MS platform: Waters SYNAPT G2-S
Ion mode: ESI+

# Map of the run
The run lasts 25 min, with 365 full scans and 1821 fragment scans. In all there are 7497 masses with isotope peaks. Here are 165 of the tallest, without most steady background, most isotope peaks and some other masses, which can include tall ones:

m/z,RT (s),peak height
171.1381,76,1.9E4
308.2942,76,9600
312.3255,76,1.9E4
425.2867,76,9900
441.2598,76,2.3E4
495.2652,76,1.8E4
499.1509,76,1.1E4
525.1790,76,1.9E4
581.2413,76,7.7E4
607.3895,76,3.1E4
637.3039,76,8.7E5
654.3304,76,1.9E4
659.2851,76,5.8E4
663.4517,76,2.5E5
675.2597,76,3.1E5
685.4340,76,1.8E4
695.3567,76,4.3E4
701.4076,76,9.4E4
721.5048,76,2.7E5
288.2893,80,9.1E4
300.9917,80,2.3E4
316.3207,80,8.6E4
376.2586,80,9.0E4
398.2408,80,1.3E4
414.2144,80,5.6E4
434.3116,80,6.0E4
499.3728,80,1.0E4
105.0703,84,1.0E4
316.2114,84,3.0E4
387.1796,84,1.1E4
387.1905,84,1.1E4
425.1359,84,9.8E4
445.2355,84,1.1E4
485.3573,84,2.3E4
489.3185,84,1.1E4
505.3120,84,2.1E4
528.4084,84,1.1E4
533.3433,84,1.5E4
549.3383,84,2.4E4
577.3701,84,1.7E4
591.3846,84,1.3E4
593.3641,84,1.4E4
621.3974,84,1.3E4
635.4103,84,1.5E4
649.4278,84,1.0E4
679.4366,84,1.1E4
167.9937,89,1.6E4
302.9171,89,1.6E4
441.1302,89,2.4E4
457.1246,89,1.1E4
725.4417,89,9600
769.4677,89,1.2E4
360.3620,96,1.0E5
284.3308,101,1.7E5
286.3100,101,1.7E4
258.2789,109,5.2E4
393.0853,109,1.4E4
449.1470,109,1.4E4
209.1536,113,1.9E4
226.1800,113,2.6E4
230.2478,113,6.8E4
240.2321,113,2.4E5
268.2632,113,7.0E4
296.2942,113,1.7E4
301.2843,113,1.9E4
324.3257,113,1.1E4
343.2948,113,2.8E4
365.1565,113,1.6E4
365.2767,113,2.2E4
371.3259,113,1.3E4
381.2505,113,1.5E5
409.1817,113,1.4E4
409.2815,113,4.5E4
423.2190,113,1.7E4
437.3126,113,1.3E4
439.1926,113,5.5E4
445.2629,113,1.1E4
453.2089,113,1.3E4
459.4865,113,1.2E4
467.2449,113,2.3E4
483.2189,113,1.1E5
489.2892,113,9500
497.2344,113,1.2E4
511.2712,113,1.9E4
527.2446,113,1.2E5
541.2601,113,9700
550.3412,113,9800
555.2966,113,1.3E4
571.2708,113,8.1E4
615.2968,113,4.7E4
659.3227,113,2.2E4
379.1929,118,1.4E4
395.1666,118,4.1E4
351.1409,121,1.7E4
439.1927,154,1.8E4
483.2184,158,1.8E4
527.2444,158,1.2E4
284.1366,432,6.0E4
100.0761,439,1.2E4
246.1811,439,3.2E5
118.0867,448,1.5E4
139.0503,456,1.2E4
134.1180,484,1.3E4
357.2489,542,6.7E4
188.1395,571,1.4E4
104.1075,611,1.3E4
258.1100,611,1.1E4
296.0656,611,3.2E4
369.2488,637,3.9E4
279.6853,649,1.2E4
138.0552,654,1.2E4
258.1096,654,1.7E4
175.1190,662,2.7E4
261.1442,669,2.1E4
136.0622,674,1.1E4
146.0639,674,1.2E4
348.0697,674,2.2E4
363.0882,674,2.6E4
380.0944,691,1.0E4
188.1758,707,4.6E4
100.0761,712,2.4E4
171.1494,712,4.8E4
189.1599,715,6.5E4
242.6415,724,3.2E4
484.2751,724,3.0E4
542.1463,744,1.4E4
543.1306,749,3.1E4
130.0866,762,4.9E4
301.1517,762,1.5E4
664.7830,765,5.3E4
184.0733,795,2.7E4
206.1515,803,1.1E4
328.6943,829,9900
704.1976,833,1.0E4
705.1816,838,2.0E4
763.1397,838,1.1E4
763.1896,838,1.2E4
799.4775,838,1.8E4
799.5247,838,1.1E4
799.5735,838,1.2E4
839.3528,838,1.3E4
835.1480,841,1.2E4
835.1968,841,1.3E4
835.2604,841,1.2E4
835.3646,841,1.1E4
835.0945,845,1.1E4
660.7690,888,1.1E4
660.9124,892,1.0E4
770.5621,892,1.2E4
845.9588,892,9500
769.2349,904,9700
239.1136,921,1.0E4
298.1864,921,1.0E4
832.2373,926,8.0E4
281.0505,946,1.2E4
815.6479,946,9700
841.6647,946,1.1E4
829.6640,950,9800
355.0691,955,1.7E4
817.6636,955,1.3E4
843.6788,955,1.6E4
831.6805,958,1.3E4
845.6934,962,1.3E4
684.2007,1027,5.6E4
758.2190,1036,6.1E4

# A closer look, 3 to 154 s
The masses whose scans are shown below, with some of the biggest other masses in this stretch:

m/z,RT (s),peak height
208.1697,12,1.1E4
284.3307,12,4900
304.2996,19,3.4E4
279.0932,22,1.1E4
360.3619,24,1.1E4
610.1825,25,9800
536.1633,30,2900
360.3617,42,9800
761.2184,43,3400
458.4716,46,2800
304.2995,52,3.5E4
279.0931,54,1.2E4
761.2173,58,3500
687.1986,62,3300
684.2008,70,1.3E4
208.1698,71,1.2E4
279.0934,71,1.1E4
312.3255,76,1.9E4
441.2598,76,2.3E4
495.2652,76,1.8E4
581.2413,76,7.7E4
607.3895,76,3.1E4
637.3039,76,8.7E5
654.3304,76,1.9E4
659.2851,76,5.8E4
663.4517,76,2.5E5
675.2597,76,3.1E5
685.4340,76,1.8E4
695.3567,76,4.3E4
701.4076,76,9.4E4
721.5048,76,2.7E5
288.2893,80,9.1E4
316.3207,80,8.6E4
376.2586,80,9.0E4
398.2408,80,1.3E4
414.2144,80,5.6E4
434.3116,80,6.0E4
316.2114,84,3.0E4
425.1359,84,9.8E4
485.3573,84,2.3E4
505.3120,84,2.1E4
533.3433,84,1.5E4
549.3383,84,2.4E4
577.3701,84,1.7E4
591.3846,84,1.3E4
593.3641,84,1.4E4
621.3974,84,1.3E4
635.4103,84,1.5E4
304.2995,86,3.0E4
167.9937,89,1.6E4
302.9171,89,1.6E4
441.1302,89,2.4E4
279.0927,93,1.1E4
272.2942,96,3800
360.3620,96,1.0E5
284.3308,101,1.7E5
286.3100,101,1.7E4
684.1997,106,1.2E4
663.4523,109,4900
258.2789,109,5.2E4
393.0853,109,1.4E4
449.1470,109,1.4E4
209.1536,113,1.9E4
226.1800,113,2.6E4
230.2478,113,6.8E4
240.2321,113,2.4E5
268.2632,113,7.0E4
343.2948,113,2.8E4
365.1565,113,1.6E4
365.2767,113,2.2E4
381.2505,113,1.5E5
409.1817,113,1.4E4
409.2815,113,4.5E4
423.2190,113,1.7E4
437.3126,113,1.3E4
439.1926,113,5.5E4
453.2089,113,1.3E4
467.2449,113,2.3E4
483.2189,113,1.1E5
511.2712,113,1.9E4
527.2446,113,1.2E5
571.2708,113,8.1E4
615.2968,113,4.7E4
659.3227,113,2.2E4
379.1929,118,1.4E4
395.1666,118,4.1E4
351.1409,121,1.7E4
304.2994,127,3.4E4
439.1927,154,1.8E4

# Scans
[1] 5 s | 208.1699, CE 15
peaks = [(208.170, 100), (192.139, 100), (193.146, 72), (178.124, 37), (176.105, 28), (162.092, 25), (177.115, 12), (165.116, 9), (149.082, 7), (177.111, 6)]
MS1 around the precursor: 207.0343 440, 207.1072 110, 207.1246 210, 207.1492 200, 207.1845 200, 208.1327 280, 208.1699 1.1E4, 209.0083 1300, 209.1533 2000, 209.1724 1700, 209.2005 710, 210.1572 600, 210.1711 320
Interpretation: Ion formula probably C13H22NO+.
Chance of each structure for C13H21NO [M+H]+: CC(C)(C)c1ccc(O)c(C(C)(C)C)n1 (in silico) 0.13; none of these 0.87
Peak assignments: 208.170 C13H22NO+ precursor; 193.146 C12H19NO+•; 192.139 C12H18NO+ loss of CH4

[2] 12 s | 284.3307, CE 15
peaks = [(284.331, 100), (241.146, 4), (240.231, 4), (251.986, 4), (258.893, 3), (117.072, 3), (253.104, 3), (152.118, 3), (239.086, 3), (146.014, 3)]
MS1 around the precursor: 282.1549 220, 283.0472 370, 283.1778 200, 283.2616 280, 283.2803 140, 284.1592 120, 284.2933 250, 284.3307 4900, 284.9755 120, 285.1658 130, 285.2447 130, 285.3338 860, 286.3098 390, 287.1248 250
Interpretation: Ion formula probably C19H42N+.

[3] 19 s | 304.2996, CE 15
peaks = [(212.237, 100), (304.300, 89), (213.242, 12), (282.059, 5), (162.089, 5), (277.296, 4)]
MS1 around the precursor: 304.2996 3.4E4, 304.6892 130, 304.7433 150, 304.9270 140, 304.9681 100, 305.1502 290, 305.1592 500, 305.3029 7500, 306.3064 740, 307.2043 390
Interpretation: [M]+ of C21H38N; a weak lead is Benzododecinium, CCCCCCCCCCCC[N+](C)(C)Cc1ccccc1 or something close to it. Likely class: Benzene and substituted derivatives.
Chance of each structure for C21H38N [M]+: Benzododecinium, CCCCCCCCCCCC[N+](C)(C)Cc1ccccc1 0.34; none of these 0.66
Peak assignments: 304.300 C21H38N+ precursor; 212.237 C14H30N+ loss of C7H8

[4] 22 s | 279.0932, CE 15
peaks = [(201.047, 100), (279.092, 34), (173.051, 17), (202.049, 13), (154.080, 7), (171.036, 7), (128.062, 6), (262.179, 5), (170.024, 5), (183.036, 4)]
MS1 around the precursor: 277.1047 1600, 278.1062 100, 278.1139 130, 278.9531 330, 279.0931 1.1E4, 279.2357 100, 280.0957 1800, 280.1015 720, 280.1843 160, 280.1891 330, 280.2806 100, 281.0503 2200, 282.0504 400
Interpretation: Tentatively Triphenylphosphine oxide, O=P(c1ccccc1)(c1ccccc1)c1ccccc1 (C18H15OP, [M+H]+). Likely class: Benzene and substituted derivatives. A better scan would help confirm this.
Chance of each structure for C18H15OP [M+H]+: Triphenylphosphine oxide, O=P(c1ccccc1)(c1ccccc1)c1ccccc1 0.70; none of these 0.30
Peak assignments: 279.092 C18H16OP+ precursor; 201.047 C12H10OP+ loss of C6H6

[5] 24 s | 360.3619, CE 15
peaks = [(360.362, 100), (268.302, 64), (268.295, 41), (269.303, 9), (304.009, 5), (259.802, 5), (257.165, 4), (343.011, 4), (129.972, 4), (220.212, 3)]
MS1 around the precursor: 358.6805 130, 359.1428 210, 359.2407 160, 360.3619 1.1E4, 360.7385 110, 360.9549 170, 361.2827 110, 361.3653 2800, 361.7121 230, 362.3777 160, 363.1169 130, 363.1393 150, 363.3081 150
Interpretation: Ion formula probably C25H46N+.

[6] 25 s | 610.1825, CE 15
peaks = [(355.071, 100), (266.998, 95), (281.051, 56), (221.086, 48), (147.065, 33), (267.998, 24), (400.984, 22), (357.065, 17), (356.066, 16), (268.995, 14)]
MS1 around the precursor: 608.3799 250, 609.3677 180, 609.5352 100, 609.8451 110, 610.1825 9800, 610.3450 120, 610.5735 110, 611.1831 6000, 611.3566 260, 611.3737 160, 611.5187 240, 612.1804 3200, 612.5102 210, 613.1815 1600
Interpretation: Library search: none. Formula: undetermined. By mass alone: 147.065 C6H11O4+.

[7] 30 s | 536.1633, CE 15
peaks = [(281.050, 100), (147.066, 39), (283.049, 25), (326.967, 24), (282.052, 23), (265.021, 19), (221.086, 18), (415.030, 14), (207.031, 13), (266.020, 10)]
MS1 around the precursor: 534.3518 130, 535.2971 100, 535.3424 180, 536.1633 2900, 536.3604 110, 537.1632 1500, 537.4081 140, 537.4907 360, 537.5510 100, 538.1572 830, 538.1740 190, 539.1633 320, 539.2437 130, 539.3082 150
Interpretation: Likely siloxane background ion.

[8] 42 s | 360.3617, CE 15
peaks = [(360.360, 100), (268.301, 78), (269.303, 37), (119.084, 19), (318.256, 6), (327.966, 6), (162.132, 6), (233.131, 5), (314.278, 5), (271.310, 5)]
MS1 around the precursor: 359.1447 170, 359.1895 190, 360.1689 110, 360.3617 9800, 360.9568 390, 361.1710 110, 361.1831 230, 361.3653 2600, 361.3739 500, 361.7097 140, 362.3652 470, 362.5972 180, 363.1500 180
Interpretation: [M]+ of C25H46N; a weak lead is Cetalkonium, CCCCCCCCCCCCCCCC[N+](C)(C)Cc1ccccc1 or something close to it. Likely class: Benzene and substituted derivatives.
Peak assignments: 360.360 C25H46N+ precursor; 268.301 C18H38N+ loss of C7H8

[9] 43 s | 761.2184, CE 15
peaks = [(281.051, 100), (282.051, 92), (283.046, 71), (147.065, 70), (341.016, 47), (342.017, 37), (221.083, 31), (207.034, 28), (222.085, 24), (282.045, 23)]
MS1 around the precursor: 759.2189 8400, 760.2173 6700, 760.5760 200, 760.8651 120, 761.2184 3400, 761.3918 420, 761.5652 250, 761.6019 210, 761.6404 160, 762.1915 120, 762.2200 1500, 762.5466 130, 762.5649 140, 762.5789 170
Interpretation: Likely siloxane background ion. A better scan would help confirm this. The spectrum may be mixed.

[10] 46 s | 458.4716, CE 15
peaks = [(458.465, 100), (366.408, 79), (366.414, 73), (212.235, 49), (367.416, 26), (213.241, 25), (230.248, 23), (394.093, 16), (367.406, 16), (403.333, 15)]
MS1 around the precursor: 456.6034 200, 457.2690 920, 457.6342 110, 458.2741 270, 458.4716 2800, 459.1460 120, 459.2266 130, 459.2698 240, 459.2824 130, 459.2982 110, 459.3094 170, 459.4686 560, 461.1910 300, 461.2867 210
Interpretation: Ion C32H60N+, likely [M]+ of C32H60N; structure open.

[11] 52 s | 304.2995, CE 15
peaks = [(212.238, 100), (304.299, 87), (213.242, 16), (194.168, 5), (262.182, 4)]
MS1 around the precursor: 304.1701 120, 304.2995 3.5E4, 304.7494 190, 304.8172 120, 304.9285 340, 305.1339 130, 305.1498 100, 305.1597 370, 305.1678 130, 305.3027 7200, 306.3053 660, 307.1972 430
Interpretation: [M]+ of C21H38N; a weak lead is Benzododecinium, CCCCCCCCCCCC[N+](C)(C)Cc1ccccc1 or something close to it.
Chance of each structure for C21H38N [M]+: Benzododecinium, CCCCCCCCCCCC[N+](C)(C)Cc1ccccc1 0.34; none of these 0.66
Peak assignments: 304.299 C21H38N+ precursor; 212.238 C14H30N+ loss of C7H8

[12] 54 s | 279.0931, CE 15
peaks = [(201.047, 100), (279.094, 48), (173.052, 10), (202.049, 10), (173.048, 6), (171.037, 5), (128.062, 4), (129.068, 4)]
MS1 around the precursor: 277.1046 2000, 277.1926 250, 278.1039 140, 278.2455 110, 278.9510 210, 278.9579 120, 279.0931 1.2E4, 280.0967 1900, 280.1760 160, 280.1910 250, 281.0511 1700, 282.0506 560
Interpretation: Tentatively Triphenylphosphine oxide, O=P(c1ccccc1)(c1ccccc1)c1ccccc1 (C18H15OP, [M+H]+). Likely class: Benzene and substituted derivatives. A better scan would help confirm this.
Chance of each structure for C18H15OP [M+H]+: Triphenylphosphine oxide, O=P(c1ccccc1)(c1ccccc1)c1ccccc1 0.70; none of these 0.30
Peak assignments: 279.094 C18H16OP+ precursor; 201.047 C12H10OP+ loss of C6H6

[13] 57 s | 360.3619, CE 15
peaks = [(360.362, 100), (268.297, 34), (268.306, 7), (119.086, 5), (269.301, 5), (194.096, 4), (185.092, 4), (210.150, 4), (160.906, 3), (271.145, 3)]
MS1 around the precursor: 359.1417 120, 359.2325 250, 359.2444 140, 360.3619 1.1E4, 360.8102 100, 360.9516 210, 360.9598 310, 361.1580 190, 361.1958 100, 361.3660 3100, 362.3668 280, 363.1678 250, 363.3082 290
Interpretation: Ion formula C25H46N+; adduct and structure open.

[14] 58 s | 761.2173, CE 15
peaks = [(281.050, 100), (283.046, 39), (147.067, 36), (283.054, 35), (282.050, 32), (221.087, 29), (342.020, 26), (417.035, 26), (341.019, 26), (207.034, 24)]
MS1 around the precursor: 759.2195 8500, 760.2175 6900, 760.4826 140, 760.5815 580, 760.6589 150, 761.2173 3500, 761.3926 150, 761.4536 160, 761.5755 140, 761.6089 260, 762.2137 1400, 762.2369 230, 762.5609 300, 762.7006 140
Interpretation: Likely siloxane background ion. A better scan would help confirm this. The spectrum may be mixed.

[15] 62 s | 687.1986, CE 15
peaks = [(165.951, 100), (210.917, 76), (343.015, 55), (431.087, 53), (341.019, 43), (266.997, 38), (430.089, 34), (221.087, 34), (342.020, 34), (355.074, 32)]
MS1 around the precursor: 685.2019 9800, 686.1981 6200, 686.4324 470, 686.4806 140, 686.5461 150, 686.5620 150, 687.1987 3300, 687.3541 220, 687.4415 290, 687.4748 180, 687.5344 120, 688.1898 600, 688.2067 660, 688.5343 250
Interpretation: Likely siloxane background ion. A better scan would help confirm this.

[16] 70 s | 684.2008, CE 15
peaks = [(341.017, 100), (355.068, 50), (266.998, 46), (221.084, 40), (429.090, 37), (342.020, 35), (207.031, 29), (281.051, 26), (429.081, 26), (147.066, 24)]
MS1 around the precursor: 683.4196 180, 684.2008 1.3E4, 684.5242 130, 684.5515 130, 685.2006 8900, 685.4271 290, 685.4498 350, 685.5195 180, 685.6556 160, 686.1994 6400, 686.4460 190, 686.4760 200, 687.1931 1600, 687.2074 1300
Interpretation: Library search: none. Formula: undetermined. By mass alone: 147.066 C7H7N4+.

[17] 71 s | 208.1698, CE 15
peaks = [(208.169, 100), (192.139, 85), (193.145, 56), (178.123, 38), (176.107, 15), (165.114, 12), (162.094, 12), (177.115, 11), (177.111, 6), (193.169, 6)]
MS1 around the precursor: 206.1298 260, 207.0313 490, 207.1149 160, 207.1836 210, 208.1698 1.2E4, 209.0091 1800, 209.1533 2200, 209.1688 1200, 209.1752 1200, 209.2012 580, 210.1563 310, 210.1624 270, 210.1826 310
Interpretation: Ion formula probably C13H22NO+. A better scan would help confirm this.
Peak assignments: 208.169 C13H22NO+ precursor; 192.139 C12H18NO+ loss of CH4; 178.123 C11H16NO+ loss of C2H6; 165.114 C10H15NO+•

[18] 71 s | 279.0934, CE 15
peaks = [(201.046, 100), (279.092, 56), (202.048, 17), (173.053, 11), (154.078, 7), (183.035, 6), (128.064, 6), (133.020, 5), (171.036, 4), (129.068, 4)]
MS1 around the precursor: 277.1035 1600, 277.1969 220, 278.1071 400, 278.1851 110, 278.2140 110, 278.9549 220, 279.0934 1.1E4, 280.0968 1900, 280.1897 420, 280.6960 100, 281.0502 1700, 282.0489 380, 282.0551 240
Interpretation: Tentatively Triphenylphosphine oxide, O=P(c1ccccc1)(c1ccccc1)c1ccccc1 (C18H15OP, [M+H]+). A better scan would help confirm this.
Chance of each structure for C18H15OP [M+H]+: Triphenylphosphine oxide, O=P(c1ccccc1)(c1ccccc1)c1ccccc1 0.58; none of these 0.42
Peak assignments: 279.092 C18H16OP+ precursor; 201.046 C12H10OP+ loss of C6H6

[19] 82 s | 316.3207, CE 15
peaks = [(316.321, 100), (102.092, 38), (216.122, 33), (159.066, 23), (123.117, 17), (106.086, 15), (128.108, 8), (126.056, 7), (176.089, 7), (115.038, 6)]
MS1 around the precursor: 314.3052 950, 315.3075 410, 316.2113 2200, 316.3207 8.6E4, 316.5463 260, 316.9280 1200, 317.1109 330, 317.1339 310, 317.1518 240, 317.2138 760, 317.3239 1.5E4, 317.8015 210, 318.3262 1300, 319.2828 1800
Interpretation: Ion formula probably C19H42NO2+.

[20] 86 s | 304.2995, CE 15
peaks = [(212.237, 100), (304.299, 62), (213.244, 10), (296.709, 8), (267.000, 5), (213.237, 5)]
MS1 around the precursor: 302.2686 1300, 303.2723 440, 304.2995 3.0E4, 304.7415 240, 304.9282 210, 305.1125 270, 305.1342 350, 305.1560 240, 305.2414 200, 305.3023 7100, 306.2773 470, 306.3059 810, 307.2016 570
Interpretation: [M]+ of C21H38N; a weak lead is Benzododecinium, CCCCCCCCCCCC[N+](C)(C)Cc1ccccc1 or something close to it. Likely class: Benzene and substituted derivatives.
Chance of each structure for C21H38N [M]+: Benzododecinium, CCCCCCCCCCCC[N+](C)(C)Cc1ccccc1 0.34; none of these 0.66
Peak assignments: 304.299 C21H38N+ precursor; 212.237 C14H30N+ loss of C7H8

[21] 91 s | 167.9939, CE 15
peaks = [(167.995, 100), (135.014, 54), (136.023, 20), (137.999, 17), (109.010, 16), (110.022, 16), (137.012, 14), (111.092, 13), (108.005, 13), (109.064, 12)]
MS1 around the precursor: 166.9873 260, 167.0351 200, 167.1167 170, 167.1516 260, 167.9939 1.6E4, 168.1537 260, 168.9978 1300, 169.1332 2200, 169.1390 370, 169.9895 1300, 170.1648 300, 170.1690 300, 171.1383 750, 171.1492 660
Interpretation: Ion formula C7H6NS2+; adduct and structure open. A better scan would help confirm this.

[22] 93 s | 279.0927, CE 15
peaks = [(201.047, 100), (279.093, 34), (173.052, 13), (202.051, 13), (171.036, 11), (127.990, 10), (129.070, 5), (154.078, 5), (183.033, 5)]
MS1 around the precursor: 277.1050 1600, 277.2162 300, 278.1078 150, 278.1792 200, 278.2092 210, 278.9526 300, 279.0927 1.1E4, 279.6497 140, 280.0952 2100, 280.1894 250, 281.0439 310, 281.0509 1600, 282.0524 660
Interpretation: Tentatively Triphenylphosphine oxide, O=P(c1ccccc1)(c1ccccc1)c1ccccc1 (C18H15OP, [M+H]+). Likely class: Benzene and substituted derivatives.
Chance of each structure for C18H15OP [M+H]+: Triphenylphosphine oxide, O=P(c1ccccc1)(c1ccccc1)c1ccccc1 0.69; none of these 0.31
Peak assignments: 279.093 C18H16OP+ precursor; 201.047 C12H10OP+ loss of C6H6

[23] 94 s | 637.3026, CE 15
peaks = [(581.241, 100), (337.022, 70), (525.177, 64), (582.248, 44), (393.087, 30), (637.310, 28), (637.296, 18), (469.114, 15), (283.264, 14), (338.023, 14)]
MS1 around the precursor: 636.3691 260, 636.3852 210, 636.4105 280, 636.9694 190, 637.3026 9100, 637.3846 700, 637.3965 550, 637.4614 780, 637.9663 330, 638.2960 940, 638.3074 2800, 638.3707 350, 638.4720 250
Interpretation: Ion formula probably C33H51O8P2+.

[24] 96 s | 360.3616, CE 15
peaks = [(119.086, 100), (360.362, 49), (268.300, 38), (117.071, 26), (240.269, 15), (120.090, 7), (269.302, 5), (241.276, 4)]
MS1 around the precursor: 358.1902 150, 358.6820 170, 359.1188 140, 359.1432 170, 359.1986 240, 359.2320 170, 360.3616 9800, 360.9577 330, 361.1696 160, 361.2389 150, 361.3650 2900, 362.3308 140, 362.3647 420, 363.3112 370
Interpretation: Ion formula C25H46N+; adduct and structure open. A better scan would help confirm this.
Peak assignments: 360.362 C25H46N+ precursor; 268.300 C18H38N+ loss of C7H8; 240.269 C16H34N+ loss of C9H12; 119.086 C9H11+; 117.071 C9H9+

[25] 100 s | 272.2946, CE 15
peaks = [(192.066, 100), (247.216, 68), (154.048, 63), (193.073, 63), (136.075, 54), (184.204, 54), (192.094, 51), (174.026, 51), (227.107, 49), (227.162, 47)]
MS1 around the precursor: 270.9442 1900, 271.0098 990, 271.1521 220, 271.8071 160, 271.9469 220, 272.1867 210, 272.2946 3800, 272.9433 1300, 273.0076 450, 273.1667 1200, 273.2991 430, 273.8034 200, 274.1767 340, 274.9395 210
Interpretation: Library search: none. Formula: undetermined. The spectrum may be mixed.

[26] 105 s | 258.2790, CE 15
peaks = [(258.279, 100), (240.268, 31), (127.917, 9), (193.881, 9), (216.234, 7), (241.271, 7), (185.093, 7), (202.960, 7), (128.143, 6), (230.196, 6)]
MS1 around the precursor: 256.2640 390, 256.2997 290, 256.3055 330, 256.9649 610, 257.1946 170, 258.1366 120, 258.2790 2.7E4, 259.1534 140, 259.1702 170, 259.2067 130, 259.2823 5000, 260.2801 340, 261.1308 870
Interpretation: Ion formula probably C16H36NO+.

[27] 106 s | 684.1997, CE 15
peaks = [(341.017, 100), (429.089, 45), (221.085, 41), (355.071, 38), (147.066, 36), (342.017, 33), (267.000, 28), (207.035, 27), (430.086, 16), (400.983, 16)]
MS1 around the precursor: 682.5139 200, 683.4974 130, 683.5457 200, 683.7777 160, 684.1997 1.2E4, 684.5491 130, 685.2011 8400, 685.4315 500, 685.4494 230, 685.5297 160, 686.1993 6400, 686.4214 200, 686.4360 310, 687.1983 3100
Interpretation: Likely siloxane background ion. A better scan would help confirm this.

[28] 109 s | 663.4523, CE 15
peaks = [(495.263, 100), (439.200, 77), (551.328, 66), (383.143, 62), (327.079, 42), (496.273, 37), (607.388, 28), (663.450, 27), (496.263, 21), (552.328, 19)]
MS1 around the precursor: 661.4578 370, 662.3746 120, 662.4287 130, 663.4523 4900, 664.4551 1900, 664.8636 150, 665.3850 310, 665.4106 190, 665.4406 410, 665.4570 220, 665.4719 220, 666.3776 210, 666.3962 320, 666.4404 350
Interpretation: Ion formula C42H64O4P+; adduct and structure open.

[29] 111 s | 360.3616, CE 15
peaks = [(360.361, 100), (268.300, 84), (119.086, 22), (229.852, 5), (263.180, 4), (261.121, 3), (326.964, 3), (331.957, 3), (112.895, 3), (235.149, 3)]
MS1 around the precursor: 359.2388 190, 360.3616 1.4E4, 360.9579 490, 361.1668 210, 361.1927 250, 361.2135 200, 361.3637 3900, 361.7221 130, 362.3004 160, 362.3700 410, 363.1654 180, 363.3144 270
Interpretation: [M]+ of C25H46N; a weak lead is Cetalkonium, CCCCCCCCCCCCCCCC[N+](C)(C)Cc1ccccc1 or something close to it. Likely class: Benzene and substituted derivatives.
Peak assignments: 360.361 C25H46N+ precursor; 268.300 C18H38N+ loss of C7H8; 119.086 C9H11+

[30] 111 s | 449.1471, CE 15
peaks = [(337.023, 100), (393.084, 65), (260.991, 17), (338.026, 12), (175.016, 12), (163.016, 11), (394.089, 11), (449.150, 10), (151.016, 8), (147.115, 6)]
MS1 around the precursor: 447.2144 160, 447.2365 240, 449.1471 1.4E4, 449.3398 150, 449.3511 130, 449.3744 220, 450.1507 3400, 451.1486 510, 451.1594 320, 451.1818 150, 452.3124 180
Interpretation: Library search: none. Formula: undetermined.

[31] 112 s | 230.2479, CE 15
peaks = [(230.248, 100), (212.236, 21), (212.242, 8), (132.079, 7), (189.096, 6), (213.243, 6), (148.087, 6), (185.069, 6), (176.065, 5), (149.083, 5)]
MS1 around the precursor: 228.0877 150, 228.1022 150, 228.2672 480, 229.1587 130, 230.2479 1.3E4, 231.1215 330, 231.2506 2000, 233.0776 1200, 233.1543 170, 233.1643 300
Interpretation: Ion formula probably C14H32NO+. A better scan would help confirm this.

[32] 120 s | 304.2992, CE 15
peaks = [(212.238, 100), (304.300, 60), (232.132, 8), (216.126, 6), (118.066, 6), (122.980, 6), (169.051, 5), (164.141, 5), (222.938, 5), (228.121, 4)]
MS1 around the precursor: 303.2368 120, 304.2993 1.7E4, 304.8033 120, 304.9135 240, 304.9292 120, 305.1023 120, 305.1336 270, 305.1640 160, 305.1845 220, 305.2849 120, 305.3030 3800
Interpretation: [M]+ of C21H38N; a weak lead is Benzododecinium, CCCCCCCCCCCC[N+](C)(C)Cc1ccccc1 or something close to it. Likely class: Benzene and substituted derivatives.
Chance of each structure for C21H38N [M]+: Benzododecinium, CCCCCCCCCCCC[N+](C)(C)Cc1ccccc1 0.34; none of these 0.66
Peak assignments: 304.300 C21H38N+ precursor; 212.238 C14H30N+ loss of C7H8

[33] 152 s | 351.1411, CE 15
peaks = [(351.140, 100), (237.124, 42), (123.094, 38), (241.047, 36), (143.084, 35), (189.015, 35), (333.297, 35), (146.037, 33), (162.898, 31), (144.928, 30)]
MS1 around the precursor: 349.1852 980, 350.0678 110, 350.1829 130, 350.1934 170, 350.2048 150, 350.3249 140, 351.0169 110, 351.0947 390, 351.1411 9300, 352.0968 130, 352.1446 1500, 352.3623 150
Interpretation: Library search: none. Formula: undetermined.

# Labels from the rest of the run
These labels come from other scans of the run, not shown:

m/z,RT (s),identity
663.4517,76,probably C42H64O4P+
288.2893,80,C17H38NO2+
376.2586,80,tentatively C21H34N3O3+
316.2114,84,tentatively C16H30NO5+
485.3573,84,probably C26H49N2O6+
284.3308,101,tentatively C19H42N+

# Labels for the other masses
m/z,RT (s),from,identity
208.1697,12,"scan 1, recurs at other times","tentatively C13H22NO+ (perhaps background, or a peak's tail)"
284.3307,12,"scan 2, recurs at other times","tentatively C19H42N+ (perhaps background, or a peak's tail)"
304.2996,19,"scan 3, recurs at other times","tentatively Benzododecinium or an isomer, C21H38N [M]+, usually a lab contaminant (perhaps background, or a peak's tail)"
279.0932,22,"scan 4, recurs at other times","tentatively Triphenylphosphine oxide, C18H15OP [M+H]+, usually a lab contaminant (perhaps background, or a peak's tail)"
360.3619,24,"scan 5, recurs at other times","tentatively C25H46N+ (perhaps background, or a peak's tail)"
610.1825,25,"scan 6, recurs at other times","unlabelled (perhaps background, or a peak's tail)"
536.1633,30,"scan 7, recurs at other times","probably a siloxane background ion (perhaps background, or a peak's tail)"
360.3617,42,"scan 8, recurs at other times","tentatively Cetalkonium or an isomer, C25H46N [M]+, usually a lab contaminant (perhaps background, or a peak's tail)"
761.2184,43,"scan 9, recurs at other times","probably a siloxane background ion (perhaps background, or a peak's tail)"
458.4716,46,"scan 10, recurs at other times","probably C32H60N [M]+ (perhaps background, or a peak's tail)"
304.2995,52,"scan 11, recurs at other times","tentatively Benzododecinium or an isomer, C21H38N [M]+, usually a lab contaminant (perhaps background, or a peak's tail)"
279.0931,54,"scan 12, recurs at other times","tentatively Triphenylphosphine oxide, C18H15OP [M+H]+, usually a lab contaminant (perhaps background, or a peak's tail)"
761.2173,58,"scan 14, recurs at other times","probably a siloxane background ion (perhaps background, or a peak's tail)"
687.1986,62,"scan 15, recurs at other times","probably a siloxane background ion (perhaps background, or a peak's tail)"
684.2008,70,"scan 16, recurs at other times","unlabelled (perhaps background, or a peak's tail)"
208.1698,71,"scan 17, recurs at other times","tentatively C13H22NO+ (perhaps background, or a peak's tail)"
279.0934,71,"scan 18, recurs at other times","tentatively Triphenylphosphine oxide, C18H15OP [M+H]+, usually a lab contaminant (perhaps background, or a peak's tail)"
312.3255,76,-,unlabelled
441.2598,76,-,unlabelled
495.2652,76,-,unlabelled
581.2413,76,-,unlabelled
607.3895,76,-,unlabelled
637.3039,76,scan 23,"tentatively C33H51O8P2+, which with 659.2851, 654.3304 and 675.2597 fits [M+H]+ of C33H50O8P2"
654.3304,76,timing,probably [M+NH4]+ of the molecule that gives 637.3039 (tentatively C33H50O8P2)
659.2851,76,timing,probably [M+Na]+ of the molecule that gives 637.3039 (tentatively C33H50O8P2)
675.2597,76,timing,probably [M+K]+ of the molecule that gives 637.3039 (tentatively C33H50O8P2)
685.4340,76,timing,probably [M+Na]+ of the molecule that gives 663.4517 (C42H63O4P)
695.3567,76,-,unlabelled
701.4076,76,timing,probably [M+K]+ of the molecule that gives 663.4517 (C42H63O4P)
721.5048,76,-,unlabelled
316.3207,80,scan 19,tentatively C19H42NO2+
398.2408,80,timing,probably [M+Na]+ of the molecule that gives 376.2586 (tentatively C21H33N3O3)
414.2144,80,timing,probably [M+K]+ of the molecule that gives 376.2586 (tentatively C21H33N3O3)
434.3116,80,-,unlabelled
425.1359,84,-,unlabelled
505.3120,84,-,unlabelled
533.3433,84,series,"probably an ethoxylated polymer, one of a series 44.026 Da apart in neutral mass"
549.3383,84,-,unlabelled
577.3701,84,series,"probably an ethoxylated polymer, one of a series 44.026 Da apart in neutral mass"
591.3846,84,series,"probably an ethoxylated polymer, one of a series 44.026 Da apart in neutral mass"
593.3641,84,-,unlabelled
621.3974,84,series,"probably an ethoxylated polymer, one of a series 44.026 Da apart in neutral mass"
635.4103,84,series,"probably an ethoxylated polymer, one of a series 44.026 Da apart in neutral mass"
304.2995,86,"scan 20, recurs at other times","tentatively Benzododecinium or an isomer, C21H38N [M]+, usually a lab contaminant (perhaps background, or a peak's tail)"
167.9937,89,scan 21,probably C7H6NS2+
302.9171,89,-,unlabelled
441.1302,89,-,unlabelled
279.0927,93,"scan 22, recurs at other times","tentatively Triphenylphosphine oxide, C18H15OP [M+H]+, usually a lab contaminant (perhaps background, or a peak's tail)"
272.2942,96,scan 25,unlabelled
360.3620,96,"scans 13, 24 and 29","tentatively Cetalkonium or an isomer, C25H46N [M]+, usually a lab contaminant"
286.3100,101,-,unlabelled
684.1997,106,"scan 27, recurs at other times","probably a siloxane background ion (perhaps background, or a peak's tail)"
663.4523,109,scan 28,probably C42H64O4P+
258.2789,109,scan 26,tentatively C16H36NO+
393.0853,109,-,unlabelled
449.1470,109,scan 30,unlabelled
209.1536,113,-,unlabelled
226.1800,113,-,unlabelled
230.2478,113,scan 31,tentatively C14H32NO+
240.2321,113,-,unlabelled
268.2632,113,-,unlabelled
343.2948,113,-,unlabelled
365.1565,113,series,"probably an ethoxylated polymer, one of a series 44.026 Da apart in neutral mass"
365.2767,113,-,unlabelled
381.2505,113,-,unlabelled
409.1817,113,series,"probably an ethoxylated polymer, one of a series 44.026 Da apart in neutral mass"
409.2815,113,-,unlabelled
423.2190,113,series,"probably an ethoxylated polymer, one of a series 44.026 Da apart in neutral mass"
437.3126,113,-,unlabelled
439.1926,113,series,"probably an ethoxylated polymer, one of a series 44.026 Da apart in neutral mass"
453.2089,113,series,"probably an ethoxylated polymer, one of a series 44.026 Da apart in neutral mass"
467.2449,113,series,"probably an ethoxylated polymer, one of a series 44.026 Da apart in neutral mass"
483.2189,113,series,"probably an ethoxylated polymer, one of a series 44.026 Da apart in neutral mass"
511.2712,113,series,"probably an ethoxylated polymer, one of a series 44.026 Da apart in neutral mass"
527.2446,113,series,"probably an ethoxylated polymer, one of a series 44.026 Da apart in neutral mass"
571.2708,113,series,"probably an ethoxylated polymer, one of a series 44.026 Da apart in neutral mass"
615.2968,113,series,"probably an ethoxylated polymer, one of a series 44.026 Da apart in neutral mass"
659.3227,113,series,"probably an ethoxylated polymer, one of a series 44.026 Da apart in neutral mass"
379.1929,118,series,"probably an ethoxylated polymer, one of a series 44.026 Da apart in neutral mass"
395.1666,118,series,"probably an ethoxylated polymer, one of a series 44.026 Da apart in neutral mass"
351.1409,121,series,"probably an ethoxylated polymer, one of a series 44.026 Da apart in neutral mass"
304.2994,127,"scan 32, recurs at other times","tentatively Benzododecinium or an isomer, C21H38N [M]+, usually a lab contaminant (perhaps background, or a peak's tail)"
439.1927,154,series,"probably an ethoxylated polymer, one of a series 44.026 Da apart in neutral mass"

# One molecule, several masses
- At 76 s, 4 masses probably come from one molecule, C33H50O8P2: 637.3039 [M+H]+, 659.2851 [M+Na]+, 654.3304 [M+NH4]+ and 675.2597 [M+K]+.
- At 76 s, 3 masses probably come from one molecule, C42H63O4P: 663.4517 [M+H]+, 685.4340 [M+Na]+ and 701.4076 [M+K]+.
- At 80 s, 3 masses probably come from one molecule, C21H33N3O3: 376.2586 [M+H]+, 398.2408 [M+Na]+ and 414.2144 [M+K]+.